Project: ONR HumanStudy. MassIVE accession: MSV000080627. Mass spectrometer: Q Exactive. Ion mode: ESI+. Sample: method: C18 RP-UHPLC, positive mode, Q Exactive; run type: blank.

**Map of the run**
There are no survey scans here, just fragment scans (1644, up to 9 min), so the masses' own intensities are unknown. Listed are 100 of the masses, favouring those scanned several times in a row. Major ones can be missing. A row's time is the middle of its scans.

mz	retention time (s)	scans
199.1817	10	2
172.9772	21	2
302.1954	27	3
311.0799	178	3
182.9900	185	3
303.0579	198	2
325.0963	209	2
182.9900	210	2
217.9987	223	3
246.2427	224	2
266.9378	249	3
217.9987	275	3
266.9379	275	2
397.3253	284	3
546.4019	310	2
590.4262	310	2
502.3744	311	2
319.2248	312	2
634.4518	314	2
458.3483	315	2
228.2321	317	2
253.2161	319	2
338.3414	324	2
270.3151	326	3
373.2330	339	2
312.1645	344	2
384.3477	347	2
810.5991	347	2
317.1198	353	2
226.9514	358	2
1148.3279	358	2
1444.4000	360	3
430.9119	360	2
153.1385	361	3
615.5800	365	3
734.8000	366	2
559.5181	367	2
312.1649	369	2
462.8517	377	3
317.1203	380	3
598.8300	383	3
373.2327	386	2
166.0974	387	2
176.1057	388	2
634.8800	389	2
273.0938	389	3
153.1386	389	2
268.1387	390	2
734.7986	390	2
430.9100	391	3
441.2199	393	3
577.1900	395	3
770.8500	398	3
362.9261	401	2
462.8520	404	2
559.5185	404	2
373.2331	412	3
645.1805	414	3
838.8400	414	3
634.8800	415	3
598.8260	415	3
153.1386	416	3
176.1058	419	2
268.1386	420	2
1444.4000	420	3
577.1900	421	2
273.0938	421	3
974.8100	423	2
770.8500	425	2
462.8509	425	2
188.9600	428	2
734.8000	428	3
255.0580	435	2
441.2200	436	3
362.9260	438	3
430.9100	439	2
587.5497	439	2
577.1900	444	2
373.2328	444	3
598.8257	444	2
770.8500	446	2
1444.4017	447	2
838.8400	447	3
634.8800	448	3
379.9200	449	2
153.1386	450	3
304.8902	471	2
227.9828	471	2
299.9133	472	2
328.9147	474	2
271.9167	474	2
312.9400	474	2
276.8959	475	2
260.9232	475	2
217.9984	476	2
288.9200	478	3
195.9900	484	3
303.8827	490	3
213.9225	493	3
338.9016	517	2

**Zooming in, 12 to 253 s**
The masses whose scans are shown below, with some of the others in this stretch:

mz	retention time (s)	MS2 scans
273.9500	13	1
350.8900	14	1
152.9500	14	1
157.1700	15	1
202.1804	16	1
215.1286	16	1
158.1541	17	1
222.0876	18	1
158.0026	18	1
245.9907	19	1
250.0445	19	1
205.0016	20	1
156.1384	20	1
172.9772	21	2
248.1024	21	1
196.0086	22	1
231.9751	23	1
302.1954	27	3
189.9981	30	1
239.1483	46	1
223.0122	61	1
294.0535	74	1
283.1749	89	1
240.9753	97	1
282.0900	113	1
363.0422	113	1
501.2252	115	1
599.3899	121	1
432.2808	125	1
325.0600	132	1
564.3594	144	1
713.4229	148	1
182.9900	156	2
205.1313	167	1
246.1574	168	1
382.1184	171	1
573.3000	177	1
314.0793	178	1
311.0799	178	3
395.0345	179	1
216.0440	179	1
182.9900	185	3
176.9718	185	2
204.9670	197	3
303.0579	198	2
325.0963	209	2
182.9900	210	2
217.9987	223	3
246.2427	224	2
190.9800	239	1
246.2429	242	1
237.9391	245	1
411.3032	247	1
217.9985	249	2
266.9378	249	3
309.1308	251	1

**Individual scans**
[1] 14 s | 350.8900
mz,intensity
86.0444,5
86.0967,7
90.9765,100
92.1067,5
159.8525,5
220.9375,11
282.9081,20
Likely inorganic or metal-containing ion. (p = 0.80)

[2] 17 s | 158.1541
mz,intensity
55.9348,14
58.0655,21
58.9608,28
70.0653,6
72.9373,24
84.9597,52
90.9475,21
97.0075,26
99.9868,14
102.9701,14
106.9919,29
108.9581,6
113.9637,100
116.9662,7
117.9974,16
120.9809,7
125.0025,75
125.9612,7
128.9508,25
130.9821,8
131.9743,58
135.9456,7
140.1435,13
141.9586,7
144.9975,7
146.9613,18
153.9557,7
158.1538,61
Tentative composition C9H20NO+. The call may need more than this one scan. Some main peaks are unassigned, so the spectrum may be mixed.

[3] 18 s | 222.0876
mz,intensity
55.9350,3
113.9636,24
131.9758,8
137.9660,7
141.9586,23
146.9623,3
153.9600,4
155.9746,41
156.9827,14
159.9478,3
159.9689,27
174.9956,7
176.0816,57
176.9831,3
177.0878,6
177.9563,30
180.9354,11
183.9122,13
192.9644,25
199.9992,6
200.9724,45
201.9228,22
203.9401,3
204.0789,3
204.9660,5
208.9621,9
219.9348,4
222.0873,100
C10H12N3O3+; most likely C10H11N3O3 as [M+H]+. No structure assigned. Some main peaks are unassigned, so the spectrum may be mixed.

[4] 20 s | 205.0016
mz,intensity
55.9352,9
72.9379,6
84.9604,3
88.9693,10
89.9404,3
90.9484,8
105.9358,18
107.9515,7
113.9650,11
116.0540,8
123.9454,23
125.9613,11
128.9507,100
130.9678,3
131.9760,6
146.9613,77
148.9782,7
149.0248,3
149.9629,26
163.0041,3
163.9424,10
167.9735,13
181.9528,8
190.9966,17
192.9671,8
Likely inorganic or metal-containing ion. (p = 0.80)

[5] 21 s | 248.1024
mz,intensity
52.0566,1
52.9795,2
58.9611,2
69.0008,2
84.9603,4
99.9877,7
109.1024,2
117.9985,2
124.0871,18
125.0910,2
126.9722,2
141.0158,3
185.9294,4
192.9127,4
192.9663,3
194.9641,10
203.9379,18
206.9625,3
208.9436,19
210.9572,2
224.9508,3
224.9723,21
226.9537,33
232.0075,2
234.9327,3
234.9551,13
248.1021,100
The ion is C12H14N3O3+. This scan alone may not settle the call.

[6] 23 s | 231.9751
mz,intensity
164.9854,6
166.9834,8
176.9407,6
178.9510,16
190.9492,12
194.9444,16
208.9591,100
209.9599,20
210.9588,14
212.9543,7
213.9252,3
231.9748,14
Likely inorganic or metal-containing ion. (p = 0.80)

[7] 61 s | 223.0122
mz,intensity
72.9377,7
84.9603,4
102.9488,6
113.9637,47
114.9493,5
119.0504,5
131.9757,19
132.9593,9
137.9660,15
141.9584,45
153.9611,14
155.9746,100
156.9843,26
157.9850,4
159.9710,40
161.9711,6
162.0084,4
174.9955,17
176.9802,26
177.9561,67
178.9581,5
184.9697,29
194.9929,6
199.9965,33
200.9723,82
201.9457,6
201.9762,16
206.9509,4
Likely inorganic or metal-containing ion. (p = 0.80)

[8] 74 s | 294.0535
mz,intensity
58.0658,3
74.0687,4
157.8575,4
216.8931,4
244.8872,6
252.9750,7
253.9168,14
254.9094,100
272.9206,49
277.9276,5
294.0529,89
Likely inorganic or metal-containing ion. (p = 0.80)

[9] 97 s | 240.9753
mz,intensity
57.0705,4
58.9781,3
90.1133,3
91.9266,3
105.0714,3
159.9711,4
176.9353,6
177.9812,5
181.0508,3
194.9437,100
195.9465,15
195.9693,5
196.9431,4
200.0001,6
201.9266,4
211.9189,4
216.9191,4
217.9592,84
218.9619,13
Likely inorganic or metal-containing ion. (p = 0.80)

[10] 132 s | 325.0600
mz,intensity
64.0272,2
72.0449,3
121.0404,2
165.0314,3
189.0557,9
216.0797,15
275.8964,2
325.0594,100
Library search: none. Formula candidates: C13H14N2O6P+, score 0.10.

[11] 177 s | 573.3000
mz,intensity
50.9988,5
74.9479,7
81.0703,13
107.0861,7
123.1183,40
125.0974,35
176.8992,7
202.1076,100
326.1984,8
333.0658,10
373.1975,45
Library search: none. No formula scored well.

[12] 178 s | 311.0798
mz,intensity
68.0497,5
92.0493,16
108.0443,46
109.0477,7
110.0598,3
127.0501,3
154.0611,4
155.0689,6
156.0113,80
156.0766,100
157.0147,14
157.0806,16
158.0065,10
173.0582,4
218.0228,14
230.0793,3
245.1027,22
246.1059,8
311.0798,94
Likely Sulfadimethoxine, COc1cc(NS(=O)(=O)c2ccc(N)cc2)nc(OC)n1 (C12H14N4O4S, [M+H]+). (p = 0.79).
Assigned peaks:
m/z 311.0798 C12H15N4O4S+ (precursor)
m/z 245.1027 C12H13N4O2+ (H2O2S lost)
m/z 218.0228 C6H8N3O4S+ from *S(=O)(=O)Nc1cc(OC)nc(OC)n1
m/z 156.0766 C6H10N3O2+ from *Nc1cc(OC)nc(OC)n1
m/z 156.0113 C6H6NO2S+ from *S(=O)(=O)c1ccc(N)cc1
m/z 154.0611 C6H8N3O2+ from *Nc1cc(OC)nc(OC)n1
m/z 108.0443 C6H6NO+
m/z 92.0493 C6H6N+ from *c1ccc(N)cc1
m/z 68.0497 C4H6N+
Chance of each structure for C12H14N4O4S [M+H]+:
Sulfadimethoxine, COc1cc(NS(=O)(=O)c2ccc(N)cc2)nc(OC)n1 0.79
sulphamoprine, COc1cc(OC)nc(NS(=O)(=O)c2ccc(N)cc2)n1 0.09
Sulfadoxine, COc1ncnc(NS(=O)(=O)c2ccc(N)cc2)c1OC 0.05
not listed 0.07

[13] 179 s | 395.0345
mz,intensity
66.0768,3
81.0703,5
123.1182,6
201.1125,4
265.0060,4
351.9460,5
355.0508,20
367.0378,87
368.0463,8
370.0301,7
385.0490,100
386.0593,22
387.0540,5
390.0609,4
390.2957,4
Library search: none. No formula scored well. Losses from the precursor: CO to 367.0378.

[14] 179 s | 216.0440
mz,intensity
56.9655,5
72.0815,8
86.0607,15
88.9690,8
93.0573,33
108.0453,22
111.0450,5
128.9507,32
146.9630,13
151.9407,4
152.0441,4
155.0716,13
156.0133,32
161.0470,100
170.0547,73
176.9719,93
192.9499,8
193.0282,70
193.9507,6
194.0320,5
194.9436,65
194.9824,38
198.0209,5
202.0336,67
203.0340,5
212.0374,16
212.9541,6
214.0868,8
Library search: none. No formula scored well.

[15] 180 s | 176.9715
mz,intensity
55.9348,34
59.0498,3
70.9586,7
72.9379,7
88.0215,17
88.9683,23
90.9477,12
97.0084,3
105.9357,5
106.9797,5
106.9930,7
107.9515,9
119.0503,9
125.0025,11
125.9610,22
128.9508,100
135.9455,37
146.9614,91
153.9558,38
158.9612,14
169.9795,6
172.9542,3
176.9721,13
Likely inorganic or metal-containing ion. (p = 0.80)

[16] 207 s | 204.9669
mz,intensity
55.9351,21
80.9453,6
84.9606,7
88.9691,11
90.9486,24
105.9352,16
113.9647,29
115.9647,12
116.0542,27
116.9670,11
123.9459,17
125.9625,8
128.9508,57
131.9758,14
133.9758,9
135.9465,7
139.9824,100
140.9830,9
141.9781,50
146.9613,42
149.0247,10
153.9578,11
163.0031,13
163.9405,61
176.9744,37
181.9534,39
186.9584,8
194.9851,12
Likely inorganic or metal-containing ion. (p = 0.80)

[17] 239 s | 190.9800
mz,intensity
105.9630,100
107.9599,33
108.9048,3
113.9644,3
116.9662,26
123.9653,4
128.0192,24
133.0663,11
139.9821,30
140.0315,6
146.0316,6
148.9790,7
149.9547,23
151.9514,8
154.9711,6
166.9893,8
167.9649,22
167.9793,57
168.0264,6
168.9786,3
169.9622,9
Likely inorganic or metal-containing ion. (p = 0.80)

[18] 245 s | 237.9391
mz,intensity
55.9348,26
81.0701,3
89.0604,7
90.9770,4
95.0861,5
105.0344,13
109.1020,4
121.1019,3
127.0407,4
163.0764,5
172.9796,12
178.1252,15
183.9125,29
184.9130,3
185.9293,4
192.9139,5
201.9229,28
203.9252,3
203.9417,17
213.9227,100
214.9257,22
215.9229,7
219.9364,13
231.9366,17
Likely inorganic or metal-containing ion. (p = 0.80)

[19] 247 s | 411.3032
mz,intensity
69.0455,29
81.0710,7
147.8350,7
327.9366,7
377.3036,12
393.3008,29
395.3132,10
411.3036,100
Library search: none. No formula scored well.

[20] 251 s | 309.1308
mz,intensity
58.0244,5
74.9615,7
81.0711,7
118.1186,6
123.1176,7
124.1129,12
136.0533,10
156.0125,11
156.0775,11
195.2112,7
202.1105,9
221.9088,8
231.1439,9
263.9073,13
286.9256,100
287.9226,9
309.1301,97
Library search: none. No formula scored well.

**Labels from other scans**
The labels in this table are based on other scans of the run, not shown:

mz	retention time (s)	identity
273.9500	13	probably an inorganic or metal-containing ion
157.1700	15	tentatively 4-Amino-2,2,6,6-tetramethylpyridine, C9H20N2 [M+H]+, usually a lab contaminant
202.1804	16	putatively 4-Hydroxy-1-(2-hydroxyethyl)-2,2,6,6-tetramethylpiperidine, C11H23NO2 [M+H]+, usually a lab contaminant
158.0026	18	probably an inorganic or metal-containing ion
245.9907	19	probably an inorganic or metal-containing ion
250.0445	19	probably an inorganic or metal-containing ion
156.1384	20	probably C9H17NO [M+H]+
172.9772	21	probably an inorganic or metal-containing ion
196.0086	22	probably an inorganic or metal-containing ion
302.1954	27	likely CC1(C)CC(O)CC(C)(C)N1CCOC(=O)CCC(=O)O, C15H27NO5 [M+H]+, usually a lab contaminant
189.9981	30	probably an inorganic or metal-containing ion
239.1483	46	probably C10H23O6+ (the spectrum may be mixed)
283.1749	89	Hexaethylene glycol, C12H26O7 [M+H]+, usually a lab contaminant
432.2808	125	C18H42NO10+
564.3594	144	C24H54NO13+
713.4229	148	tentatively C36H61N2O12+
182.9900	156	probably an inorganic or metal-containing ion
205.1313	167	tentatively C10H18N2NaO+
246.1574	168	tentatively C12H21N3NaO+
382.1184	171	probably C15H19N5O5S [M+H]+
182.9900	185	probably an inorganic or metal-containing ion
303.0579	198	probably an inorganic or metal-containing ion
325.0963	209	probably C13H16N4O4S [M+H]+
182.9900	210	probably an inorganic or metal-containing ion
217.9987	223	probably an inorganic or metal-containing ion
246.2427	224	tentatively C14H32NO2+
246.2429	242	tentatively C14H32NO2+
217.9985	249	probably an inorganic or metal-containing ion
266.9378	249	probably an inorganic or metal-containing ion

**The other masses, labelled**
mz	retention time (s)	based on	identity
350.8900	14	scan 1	probably an inorganic or metal-containing ion
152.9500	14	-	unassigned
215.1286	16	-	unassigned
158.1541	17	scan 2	tentatively C9H20NO+ (the spectrum may be mixed)
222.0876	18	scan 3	probably C10H11N3O3 [M+H]+ (the spectrum may be mixed)
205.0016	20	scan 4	probably an inorganic or metal-containing ion
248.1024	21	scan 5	probably C12H14N3O3+
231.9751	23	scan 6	probably an inorganic or metal-containing ion
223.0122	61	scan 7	probably an inorganic or metal-containing ion
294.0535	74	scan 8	probably an inorganic or metal-containing ion
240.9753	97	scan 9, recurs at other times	probably an inorganic or metal-containing ion (perhaps background, or a peak's tail)
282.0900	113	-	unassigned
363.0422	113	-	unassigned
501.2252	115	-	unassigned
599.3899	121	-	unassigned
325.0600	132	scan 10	unassigned
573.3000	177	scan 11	unassigned
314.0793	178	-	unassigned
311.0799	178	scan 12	likely Sulfadimethoxine, C12H14N4O4S [M+H]+, often an added standard
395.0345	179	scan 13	unassigned
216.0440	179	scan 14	unassigned
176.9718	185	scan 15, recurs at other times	probably an inorganic or metal-containing ion (perhaps background, or a peak's tail)
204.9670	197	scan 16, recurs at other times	probably an inorganic or metal-containing ion (perhaps background, or a peak's tail)
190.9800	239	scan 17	probably an inorganic or metal-containing ion
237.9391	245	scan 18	probably an inorganic or metal-containing ion
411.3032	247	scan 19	unassigned
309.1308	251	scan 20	unassigned